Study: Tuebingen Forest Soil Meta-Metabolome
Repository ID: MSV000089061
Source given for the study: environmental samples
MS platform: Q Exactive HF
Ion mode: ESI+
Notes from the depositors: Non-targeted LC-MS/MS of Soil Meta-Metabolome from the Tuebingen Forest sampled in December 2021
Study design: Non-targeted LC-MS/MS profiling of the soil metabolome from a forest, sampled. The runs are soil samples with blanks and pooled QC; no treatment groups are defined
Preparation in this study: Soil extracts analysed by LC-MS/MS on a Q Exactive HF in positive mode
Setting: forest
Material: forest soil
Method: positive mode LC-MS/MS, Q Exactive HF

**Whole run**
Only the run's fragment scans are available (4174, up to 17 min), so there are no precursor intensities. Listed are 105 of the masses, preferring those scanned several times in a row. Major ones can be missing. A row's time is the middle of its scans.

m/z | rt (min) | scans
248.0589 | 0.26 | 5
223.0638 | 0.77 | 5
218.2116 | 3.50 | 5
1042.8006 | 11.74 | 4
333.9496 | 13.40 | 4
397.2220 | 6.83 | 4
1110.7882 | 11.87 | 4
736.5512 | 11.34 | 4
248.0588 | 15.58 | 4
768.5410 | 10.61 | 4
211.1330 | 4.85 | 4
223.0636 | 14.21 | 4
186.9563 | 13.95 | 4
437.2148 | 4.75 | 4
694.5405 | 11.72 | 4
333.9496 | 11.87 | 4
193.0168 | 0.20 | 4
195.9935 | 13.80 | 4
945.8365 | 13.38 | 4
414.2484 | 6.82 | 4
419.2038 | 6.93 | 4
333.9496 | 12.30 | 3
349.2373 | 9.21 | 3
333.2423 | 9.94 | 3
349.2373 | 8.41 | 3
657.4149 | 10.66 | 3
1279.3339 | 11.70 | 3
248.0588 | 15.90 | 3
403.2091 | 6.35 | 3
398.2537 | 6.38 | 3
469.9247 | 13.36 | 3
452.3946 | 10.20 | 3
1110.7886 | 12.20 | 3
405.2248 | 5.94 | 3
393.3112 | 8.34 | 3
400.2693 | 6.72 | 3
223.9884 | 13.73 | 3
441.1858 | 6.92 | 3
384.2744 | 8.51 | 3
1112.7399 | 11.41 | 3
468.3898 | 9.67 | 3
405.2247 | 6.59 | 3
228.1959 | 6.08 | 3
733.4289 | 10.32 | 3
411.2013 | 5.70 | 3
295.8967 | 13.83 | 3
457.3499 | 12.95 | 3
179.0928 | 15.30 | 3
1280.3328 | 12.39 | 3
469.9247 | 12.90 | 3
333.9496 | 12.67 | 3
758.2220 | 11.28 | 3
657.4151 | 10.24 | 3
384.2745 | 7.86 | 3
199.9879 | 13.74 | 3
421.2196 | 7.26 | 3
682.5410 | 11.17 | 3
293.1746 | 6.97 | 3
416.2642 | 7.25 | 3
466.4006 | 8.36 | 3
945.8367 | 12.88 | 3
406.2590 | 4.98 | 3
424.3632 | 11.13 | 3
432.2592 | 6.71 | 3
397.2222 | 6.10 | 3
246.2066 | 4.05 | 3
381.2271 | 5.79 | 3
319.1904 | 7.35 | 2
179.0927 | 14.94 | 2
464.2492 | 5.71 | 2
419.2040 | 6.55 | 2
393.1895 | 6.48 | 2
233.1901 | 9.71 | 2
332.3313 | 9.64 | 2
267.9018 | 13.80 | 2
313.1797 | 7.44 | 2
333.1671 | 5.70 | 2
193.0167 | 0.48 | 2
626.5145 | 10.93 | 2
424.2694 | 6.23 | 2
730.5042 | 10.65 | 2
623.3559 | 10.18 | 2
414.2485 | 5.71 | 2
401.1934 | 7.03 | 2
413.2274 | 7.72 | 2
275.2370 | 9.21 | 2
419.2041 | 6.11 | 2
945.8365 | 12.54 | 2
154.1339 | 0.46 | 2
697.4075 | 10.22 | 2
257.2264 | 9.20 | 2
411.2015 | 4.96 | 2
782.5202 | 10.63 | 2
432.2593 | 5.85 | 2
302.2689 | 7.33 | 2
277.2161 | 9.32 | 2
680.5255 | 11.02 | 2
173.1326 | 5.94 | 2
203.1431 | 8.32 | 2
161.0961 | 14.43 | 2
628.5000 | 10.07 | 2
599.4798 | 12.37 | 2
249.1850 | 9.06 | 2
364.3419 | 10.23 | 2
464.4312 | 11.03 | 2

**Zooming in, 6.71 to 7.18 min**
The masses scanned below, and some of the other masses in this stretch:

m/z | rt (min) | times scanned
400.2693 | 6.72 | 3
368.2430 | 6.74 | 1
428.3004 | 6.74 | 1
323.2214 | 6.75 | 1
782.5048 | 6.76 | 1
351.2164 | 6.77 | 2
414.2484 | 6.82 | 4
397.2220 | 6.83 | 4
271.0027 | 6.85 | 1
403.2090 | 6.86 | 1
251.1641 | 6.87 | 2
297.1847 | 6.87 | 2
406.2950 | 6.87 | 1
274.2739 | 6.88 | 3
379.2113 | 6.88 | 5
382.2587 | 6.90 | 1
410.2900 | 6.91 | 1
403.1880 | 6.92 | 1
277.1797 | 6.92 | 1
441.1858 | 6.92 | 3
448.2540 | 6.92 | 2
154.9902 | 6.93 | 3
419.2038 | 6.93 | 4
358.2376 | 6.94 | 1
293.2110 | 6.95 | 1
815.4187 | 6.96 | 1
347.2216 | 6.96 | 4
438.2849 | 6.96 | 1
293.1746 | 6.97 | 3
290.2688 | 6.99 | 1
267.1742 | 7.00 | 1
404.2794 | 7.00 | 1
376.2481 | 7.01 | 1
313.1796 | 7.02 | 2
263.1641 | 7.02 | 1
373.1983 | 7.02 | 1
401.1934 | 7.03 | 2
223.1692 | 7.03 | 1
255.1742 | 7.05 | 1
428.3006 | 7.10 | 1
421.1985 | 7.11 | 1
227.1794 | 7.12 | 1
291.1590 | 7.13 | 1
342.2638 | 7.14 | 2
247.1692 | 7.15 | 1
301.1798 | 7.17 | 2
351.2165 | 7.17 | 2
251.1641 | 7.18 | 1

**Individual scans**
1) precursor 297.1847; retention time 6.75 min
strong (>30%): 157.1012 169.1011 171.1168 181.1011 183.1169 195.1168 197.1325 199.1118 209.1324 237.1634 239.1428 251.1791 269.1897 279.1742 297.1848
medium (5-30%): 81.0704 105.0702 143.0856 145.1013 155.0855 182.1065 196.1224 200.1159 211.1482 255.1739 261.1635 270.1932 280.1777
The ion is C20H25O2+.
Peaks: 81.0704 C6H9+; 105.0702 C8H9+; 143.0856 C11H11+; 145.1013 C11H13+; 155.0855 C12H11+; 157.1012 C12H13+; 169.1011 C13H13+; 171.1168 C13H15+; 181.1011 C14H13+; 183.1169 C14H15+; 195.1168 C15H15+; 197.1325 C15H17+; 199.1118 C14H15O+ loss of C6H10O; 209.1324 C16H17+ loss of C4H8O2; 211.1482 C16H19+ loss of C4H6O2; 237.1634 C18H21+ loss of C2H4O2; 239.1428 C17H19O+ loss of C3H6O; 251.1791 C19H23+ loss of CH2O2; 255.1739 C18H23O+ loss of C2H2O; 261.1635 C20H21+ loss of 2 H2O; 269.1897 C19H25O+ loss of CO; 279.1742 C20H23O+ loss of H2O; 297.1848 C20H25O2+ precursor

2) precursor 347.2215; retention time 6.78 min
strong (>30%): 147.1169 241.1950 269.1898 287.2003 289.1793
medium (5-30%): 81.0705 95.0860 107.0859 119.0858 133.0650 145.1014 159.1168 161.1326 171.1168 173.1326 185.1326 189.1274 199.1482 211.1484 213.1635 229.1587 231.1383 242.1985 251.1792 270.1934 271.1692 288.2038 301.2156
The ion is C21H31O4+.
Peaks: 81.0705 C6H9+; 95.0860 C7H11+; 107.0859 C8H11+; 119.0858 C9H11+; 133.0650 C9H9O+; 145.1014 C11H13+; 147.1169 C11H15+; 159.1168 C12H15+; 161.1326 C12H17+; 171.1168 C13H15+; 173.1326 C13H17+; 185.1326 C14H17+; 189.1274 C13H17O+; 199.1482 C15H19+; 211.1484 C16H19+; 213.1635 C16H21+; 229.1587 C16H21O+; 231.1383 C15H19O2+; 241.1950 C18H25+; 251.1792 C19H23+; 269.1898 C19H25O+ loss of C2H6O3; 271.1692 C18H23O2+ loss of C3H8O2; 287.2003 C19H27O2+ loss of C2H4O2

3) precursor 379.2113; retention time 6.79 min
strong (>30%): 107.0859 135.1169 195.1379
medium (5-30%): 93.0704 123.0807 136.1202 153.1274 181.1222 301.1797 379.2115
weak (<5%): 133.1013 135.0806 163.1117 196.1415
Likely formula C21H30O6 ([M+H]+, ion C21H31O6+).
Peaks: 93.0704 C7H9+; 107.0859 C8H11+; 123.0807 C8H11O+; 135.0806 C9H11O+; 135.1169 C10H15+; 153.1274 C10H17O+; 163.1117 C11H15O+; 181.1222 C11H17O2+; 195.1379 C12H19O2+; 301.1797 C19H25O3+ loss of C2H6O3; 379.2115 C21H31O6+ precursor

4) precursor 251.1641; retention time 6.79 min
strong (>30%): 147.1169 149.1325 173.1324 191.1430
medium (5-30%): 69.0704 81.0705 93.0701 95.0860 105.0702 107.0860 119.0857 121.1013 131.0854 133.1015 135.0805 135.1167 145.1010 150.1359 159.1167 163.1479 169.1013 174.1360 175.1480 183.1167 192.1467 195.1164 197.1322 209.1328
The ion is C15H23O3+.
Peaks: 69.0704 C5H9+; 81.0705 C6H9+; 93.0701 C7H9+; 95.0860 C7H11+; 105.0702 C8H9+; 107.0860 C8H11+; 119.0857 C9H11+; 131.0854 C10H11+; 135.0805 C9H11O+; 135.1167 C10H15+; 145.1010 C11H13+; 147.1169 C11H15+; 149.1325 C11H17+; 159.1167 C12H15+ loss of C3H8O3; 163.1479 C12H19+ loss of C3H4O3; 169.1013 C13H13+; 173.1324 C13H17+ loss of C2H6O3; 175.1480 C13H19+ loss of C2H4O3; 183.1167 C14H15+; 191.1430 C13H19O+ loss of C2H4O2; 197.1322 C15H17+ loss of 3 H2O

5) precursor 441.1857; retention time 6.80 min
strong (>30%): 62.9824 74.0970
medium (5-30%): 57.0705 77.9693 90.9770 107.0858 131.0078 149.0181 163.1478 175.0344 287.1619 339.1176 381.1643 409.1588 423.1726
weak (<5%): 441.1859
Neutral losses: C2H4O2 to 381.1643. Fragments with one fitting formula: 107.0858 C8H11+, 74.0970 C4H12N+.

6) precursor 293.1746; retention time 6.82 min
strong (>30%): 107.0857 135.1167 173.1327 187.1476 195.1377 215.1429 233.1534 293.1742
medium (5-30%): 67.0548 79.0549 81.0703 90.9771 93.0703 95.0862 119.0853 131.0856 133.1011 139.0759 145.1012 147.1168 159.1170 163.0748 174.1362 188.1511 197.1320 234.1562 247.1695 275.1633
Likely formula C17H24O4 ([M+H]+, ion C17H25O4+).
Peaks: 67.0548 C5H7+; 79.0549 C6H7+; 81.0703 C6H9+; 93.0703 C7H9+; 95.0862 C7H11+; 107.0857 C8H11+; 119.0853 C9H11+; 131.0856 C10H11+; 135.1167 C10H15+; 139.0759 C8H11O2+; 145.1012 C11H13+; 147.1168 C11H15+; 159.1170 C12H15+; 163.0748 C10H11O2+; 173.1327 C13H17+; 187.1476 C14H19+; 195.1377 C12H19O2+ loss of C5H6O2; 197.1320 C15H17+; 215.1429 C15H19O+ loss of C2H6O3; 233.1534 C15H21O2+ loss of C2H4O2; 247.1695 C16H23O2+ loss of CH2O2; 293.1742 C17H25O4+ precursor
Ranked candidates for C17H24O4 [M+H]+: COC(=O)C1(C)CCCC2(C)C3=C(CCC12)COC(=O)C3: 0.32; CC1CC2OC(=O)C3(C)CCCC(C)(C23)C12CCC(=O)O2: 0.03; something else: 0.65

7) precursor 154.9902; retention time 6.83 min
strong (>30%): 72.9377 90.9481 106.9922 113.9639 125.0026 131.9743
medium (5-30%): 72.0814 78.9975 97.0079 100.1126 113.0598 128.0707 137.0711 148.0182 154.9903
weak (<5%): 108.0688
Reads as iron adduct ion (FeC4H7N2O+).

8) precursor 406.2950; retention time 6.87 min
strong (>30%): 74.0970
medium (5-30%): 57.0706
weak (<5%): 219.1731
Tentative composition C24H40NO4+.
Peaks: 57.0706 C4H9+; 74.0970 C4H12N+

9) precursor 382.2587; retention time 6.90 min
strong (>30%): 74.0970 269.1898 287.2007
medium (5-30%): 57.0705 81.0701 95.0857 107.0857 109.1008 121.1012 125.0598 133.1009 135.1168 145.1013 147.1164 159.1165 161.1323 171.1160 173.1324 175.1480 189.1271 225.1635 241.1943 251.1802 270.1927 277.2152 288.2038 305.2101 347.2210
The ion is C21H36NO5+.
Peaks: 57.0705 C4H9+; 81.0701 C6H9+; 95.0857 C7H11+; 107.0857 C8H11+; 109.1008 C8H13+; 125.0598 C7H9O2+; 135.1168 C10H15+; 145.1013 C11H13+; 147.1164 C11H15+; 159.1165 C12H15+; 161.1323 C12H17+; 173.1324 C13H17+; 175.1480 C13H19+; 189.1271 C13H17O+; 251.1802 C19H23+; 269.1898 C19H25O+; 287.2007 C19H27O2+

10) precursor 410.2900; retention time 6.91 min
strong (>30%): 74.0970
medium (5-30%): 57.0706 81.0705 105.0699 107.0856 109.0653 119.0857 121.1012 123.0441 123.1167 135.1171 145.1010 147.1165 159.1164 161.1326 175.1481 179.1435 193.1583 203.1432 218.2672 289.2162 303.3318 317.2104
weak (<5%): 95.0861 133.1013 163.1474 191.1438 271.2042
Tentative composition C23H40NO5+.
Peaks: 57.0706 C4H9+; 74.0970 C4H12N+; 81.0705 C6H9+; 95.0861 C7H11+; 105.0699 C8H9+; 107.0856 C8H11+; 109.0653 C7H9O+; 119.0857 C9H11+; 123.0441 C7H7O2+; 123.1167 C9H15+; 135.1171 C10H15+; 145.1010 C11H13+; 147.1165 C11H15+; 159.1164 C12H15+; 161.1326 C12H17+; 175.1481 C13H19+; 179.1435 C12H19O+; 191.1438 C13H19O+; 193.1583 C13H21O+; 203.1432 C14H19O+; 289.2162 C19H29O2+

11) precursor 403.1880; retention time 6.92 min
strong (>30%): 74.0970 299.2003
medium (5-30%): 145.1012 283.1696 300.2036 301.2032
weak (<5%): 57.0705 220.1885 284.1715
Likely formula C21H32O5 ([M+K]+, ion C21H32KO5+). This ion alone may not settle the call.
Peaks: 57.0705 C4H9+; 145.1012 C11H13+; 283.1696 C19H23O2+; 299.2003 C20H27O2+

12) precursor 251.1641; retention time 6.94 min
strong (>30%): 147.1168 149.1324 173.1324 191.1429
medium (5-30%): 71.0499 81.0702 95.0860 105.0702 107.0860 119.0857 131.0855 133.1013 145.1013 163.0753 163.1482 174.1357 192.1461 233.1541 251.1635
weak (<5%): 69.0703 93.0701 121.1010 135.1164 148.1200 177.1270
Likely formula C15H22O3 ([M+H]+, ion C15H23O3+).
Peaks: 69.0703 C5H9+; 71.0499 C4H7O+; 81.0702 C6H9+; 93.0701 C7H9+; 95.0860 C7H11+; 105.0702 C8H9+; 107.0860 C8H11+; 119.0857 C9H11+; 131.0855 C10H11+; 135.1164 C10H15+; 145.1013 C11H13+; 147.1168 C11H15+; 149.1324 C11H17+; 163.0753 C10H11O2+ loss of C5H12O; 163.1482 C12H19+ loss of C3H4O3; 173.1324 C13H17+ loss of C2H6O3; 177.1270 C12H17O+ loss of C3H6O2; 191.1429 C13H19O+ loss of C2H4O2; 233.1541 C15H21O2+ loss of H2O; 251.1635 C15H23O3+ precursor
Ranked candidates for C15H22O3 [M+H]+: COC(=O)C12CC1(C)C1CC(C)(C)CC1CC2=O: 0.07; COC(=O)C1(C)CC2C(=O)CC3(CCCCC23)C1: 0.03; something else: 0.90

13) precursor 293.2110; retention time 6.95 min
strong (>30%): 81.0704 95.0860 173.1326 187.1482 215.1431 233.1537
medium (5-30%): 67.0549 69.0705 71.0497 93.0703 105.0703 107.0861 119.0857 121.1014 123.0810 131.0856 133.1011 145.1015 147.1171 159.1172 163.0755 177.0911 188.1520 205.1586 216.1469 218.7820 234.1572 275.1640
The ion is C18H29O3+.
Peaks: 67.0549 C5H7+; 69.0705 C5H9+; 71.0497 C4H7O+; 81.0704 C6H9+; 93.0703 C7H9+; 95.0860 C7H11+; 105.0703 C8H9+; 107.0861 C8H11+; 119.0857 C9H11+; 123.0810 C8H11O+; 131.0856 C10H11+; 145.1015 C11H13+; 147.1171 C11H15+; 159.1172 C12H15+; 163.0755 C10H11O2+; 173.1326 C13H17+; 177.0911 C11H13O2+; 187.1482 C14H19+; 205.1586 C14H21O+ loss of C4H8O2; 215.1431 C15H19O+; 233.1537 C15H21O2+ loss of C3H8O

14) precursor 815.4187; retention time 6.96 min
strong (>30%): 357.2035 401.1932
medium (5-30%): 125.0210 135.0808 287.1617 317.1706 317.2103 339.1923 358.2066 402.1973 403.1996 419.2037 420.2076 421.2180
Tentative composition C42H64NaO14+.
Peaks: 125.0210 C4H6NaO3+; 135.0808 C9H11O+; 287.1617 C16H24NaO3+; 317.2103 C18H30NaO3+; 357.2035 C20H30NaO4+; 401.1932 C21H30NaO6+; 419.2037 C21H32NaO7+; 421.2180 C30H29O2+

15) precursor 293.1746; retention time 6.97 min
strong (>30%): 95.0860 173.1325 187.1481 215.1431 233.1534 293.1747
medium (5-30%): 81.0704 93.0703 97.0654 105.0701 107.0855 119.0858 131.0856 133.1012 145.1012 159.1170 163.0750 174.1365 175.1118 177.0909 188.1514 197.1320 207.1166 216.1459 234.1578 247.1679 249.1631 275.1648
Likely formula C17H24O4 ([M+H]+, ion C17H25O4+).
Peaks: 81.0704 C6H9+; 93.0703 C7H9+; 95.0860 C7H11+; 97.0654 C6H9O+; 105.0701 C8H9+; 107.0855 C8H11+; 119.0858 C9H11+; 131.0856 C10H11+; 145.1012 C11H13+; 159.1170 C12H15+; 163.0750 C10H11O2+; 173.1325 C13H17+; 175.1118 C12H15O+; 177.0909 C11H13O2+; 187.1481 C14H19+; 197.1320 C15H17+; 207.1166 C16H15+; 215.1431 C15H19O+ loss of C2H6O3; 233.1534 C15H21O2+ loss of C2H4O2; 275.1648 C17H23O3+ loss of H2O; 293.1747 C17H25O4+ precursor
Ranked candidates for C17H24O4 [M+H]+: COC(=O)C1(C)CCCC2(C)C3=C(CCC12)COC(=O)C3: 0.33; CC1CC2OC(=O)C3(C)CCCC(C)(C23)C12CCC(=O)O2: 0.03; something else: 0.64

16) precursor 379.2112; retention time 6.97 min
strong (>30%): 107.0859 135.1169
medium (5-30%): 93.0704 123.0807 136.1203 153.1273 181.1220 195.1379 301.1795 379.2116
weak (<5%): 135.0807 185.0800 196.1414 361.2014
Likely formula C21H30O6 ([M+H]+, ion C21H31O6+).
Peaks: 93.0704 C7H9+; 107.0859 C8H11+; 123.0807 C8H11O+; 135.0807 C9H11O+; 135.1169 C10H15+; 153.1273 C10H17O+; 181.1220 C11H17O2+; 195.1379 C12H19O2+; 301.1795 C19H25O3+ loss of C2H6O3; 361.2014 C21H29O5+ loss of H2O; 379.2116 C21H31O6+ precursor

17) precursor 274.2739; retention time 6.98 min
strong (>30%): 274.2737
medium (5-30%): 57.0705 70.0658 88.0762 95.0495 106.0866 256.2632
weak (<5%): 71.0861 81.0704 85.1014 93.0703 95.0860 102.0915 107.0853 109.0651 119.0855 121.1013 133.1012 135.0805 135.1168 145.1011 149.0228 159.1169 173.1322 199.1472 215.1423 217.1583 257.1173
The ion is C16H36NO2+.
Peaks: 57.0705 C4H9+; 71.0861 C5H11+; 81.0704 C6H9+; 85.1014 C6H13+; 93.0703 C7H9+; 95.0860 C7H11+; 107.0853 C8H11+; 135.1168 C10H15+; 256.2632 C16H34NO+ loss of H2O; 274.2737 C16H36NO2+ precursor

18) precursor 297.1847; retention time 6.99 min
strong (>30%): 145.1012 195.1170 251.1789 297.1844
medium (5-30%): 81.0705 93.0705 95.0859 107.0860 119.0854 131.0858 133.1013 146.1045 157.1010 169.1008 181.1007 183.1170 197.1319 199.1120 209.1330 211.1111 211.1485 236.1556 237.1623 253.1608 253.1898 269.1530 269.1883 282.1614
The ion is C20H25O2+. Class: Prenol lipids.
Peaks: 81.0705 C6H9+; 93.0705 C7H9+; 95.0859 C7H11+; 107.0860 C8H11+; 119.0854 C9H11+; 131.0858 C10H11+; 145.1012 C11H13+; 157.1010 C12H13+; 169.1008 C13H13+; 181.1007 C14H13+; 183.1170 C14H15+; 195.1170 C15H15+; 197.1319 C15H17+; 199.1120 C14H15O+ loss of C6H10O; 209.1330 C16H17+ loss of C4H8O2; 211.1485 C16H19+ loss of C4H6O2; 236.1556 C18H20+•; 282.1614 C19H22O2+•; 297.1844 C20H25O2+ precursor

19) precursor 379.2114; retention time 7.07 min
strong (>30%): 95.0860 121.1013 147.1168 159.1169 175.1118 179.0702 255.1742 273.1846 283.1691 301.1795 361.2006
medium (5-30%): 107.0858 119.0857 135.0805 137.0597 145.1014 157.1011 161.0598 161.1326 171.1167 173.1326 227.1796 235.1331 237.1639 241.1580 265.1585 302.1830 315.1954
Likely formula C21H30O6 ([M+H]+, ion C21H31O6+).
Peaks: 95.0860 C7H11+; 107.0858 C8H11+; 119.0857 C9H11+; 135.0805 C9H11O+; 137.0597 C8H9O2+; 145.1014 C11H13+; 147.1168 C11H15+; 157.1011 C12H13+; 159.1169 C12H15+; 161.0598 C10H9O2+; 161.1326 C12H17+; 171.1167 C13H15+; 173.1326 C13H17+; 175.1118 C12H15O+; 179.0702 C10H11O3+; 227.1796 C17H23+; 235.1331 C14H19O3+; 237.1639 C18H21+; 255.1742 C18H23O+; 265.1585 C19H21O+; 273.1846 C18H25O2+; 283.1691 C19H23O2+; 301.1795 C19H25O3+ loss of C2H6O3; 315.1954 C20H27O3+ loss of CH2O2 + H2O

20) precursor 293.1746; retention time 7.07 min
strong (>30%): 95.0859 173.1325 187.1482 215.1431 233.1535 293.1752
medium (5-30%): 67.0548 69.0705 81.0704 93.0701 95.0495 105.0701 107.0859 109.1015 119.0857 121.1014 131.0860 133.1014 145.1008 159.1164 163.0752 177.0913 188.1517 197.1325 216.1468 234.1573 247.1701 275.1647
Likely formula C17H24O4 ([M+H]+, ion C17H25O4+).
Peaks: 67.0548 C5H7+; 69.0705 C5H9+; 81.0704 C6H9+; 93.0701 C7H9+; 95.0495 C6H7O+; 95.0859 C7H11+; 105.0701 C8H9+; 107.0859 C8H11+; 109.1015 C8H13+; 119.0857 C9H11+; 131.0860 C10H11+; 145.1008 C11H13+; 159.1164 C12H15+; 163.0752 C10H11O2+; 173.1325 C13H17+; 177.0913 C11H13O2+; 187.1482 C14H19+; 197.1325 C15H17+; 215.1431 C15H19O+ loss of C2H6O3; 233.1535 C15H21O2+ loss of C2H4O2; 247.1701 C16H23O2+ loss of CH2O2; 275.1647 C17H23O3+ loss of H2O; 293.1752 C17H25O4+ precursor
Ranked candidates for C17H24O4 [M+H]+: COC(=O)C1(C)CCCC2(C)C3=C(CCC12)COC(=O)C3: 0.33; CC1CC2OC(=O)C3(C)CCCC(C)(C23)C12CCC(=O)O2: 0.03; something else: 0.64

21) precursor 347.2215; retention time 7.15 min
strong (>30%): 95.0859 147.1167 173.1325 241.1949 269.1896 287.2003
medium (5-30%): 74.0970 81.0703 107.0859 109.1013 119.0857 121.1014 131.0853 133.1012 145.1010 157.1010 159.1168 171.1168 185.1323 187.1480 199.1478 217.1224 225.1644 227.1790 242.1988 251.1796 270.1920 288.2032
The ion is C21H31O4+.
Peaks: 81.0703 C6H9+; 95.0859 C7H11+; 107.0859 C8H11+; 109.1013 C8H13+; 119.0857 C9H11+; 131.0853 C10H11+; 145.1010 C11H13+; 147.1167 C11H15+; 157.1010 C12H13+; 159.1168 C12H15+; 171.1168 C13H15+; 173.1325 C13H17+; 185.1323 C14H17+; 187.1480 C14H19+; 199.1478 C15H19+; 217.1224 C14H17O2+; 225.1644 C17H21+; 227.1790 C17H23+; 241.1949 C18H25+; 251.1796 C19H23+; 269.1896 C19H25O+ loss of C2H6O3; 287.2003 C19H27O2+ loss of C2H4O2

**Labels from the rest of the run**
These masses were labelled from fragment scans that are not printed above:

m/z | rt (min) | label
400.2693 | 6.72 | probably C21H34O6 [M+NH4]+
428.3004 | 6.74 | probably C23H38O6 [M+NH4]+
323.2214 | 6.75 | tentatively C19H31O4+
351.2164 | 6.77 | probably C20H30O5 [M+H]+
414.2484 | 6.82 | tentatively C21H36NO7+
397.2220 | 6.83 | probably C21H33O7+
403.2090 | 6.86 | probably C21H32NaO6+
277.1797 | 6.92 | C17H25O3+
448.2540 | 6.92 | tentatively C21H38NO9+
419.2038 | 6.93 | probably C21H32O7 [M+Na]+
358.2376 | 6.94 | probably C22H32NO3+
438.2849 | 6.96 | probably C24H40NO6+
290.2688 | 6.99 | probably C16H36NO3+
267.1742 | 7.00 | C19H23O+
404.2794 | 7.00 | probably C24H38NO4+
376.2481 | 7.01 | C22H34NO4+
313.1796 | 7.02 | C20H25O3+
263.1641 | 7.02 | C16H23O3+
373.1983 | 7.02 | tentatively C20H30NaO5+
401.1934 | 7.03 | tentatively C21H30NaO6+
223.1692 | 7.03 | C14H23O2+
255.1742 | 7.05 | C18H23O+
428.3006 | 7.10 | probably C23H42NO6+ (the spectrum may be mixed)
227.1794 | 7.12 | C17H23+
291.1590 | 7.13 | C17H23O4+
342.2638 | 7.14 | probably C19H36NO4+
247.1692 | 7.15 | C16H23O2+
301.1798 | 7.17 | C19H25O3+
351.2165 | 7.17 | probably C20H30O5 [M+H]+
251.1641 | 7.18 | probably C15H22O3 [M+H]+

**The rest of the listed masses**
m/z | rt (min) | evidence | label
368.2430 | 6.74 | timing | probably [M+NH4]+ of the molecule that gives 351.2164 (C20H30O5)
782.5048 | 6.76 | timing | probably [2M+NH4]+ of the molecule that gives 400.2693 (C21H34O6)
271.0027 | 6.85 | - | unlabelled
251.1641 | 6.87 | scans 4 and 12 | probably C15H22O3 [M+H]+
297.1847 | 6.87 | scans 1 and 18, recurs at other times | C20H25O2+ (perhaps background, or a peak's tail)
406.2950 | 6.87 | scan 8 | tentatively C24H40NO4+
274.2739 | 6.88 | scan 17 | C16H36NO2+
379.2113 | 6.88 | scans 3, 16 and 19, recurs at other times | probably C21H30O6 [M+H]+ (perhaps background, or a peak's tail)
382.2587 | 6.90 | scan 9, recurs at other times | C21H36NO5+ (perhaps background, or a peak's tail)
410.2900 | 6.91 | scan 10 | tentatively C23H40NO5+
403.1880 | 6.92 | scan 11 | probably C21H32O5 [M+K]+
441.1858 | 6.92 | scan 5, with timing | probably [M+2Na-H]+ of the molecule that gives 419.2038 (C21H32O7)
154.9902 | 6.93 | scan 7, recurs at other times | probably an iron adduct ion (perhaps background, or a peak's tail)
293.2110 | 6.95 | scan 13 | C18H29O3+
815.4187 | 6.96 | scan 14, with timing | probably [2M+Na]+ of the molecule that gives 419.2038 (C21H32O7)
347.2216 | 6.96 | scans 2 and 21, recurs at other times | C21H31O4+ (perhaps background, or a peak's tail)
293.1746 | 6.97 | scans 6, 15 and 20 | probably C17H24O4 [M+H]+
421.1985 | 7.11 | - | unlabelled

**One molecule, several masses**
- At 6.72 min, 2 masses probably come from one molecule, C21H34O6: 400.2693 [M+NH4]+ and 782.5048 [2M+NH4]+.
- At 6.77 min, 2 masses probably come from one molecule, C20H30O5: 351.2164 [M+H]+ and 368.2430 [M+NH4]+.
- At 6.93 min, 3 masses probably come from one molecule, C21H32O7: 419.2038 [M+Na]+, 441.1858 [M+2Na-H]+ and 815.4187 [2M+Na]+.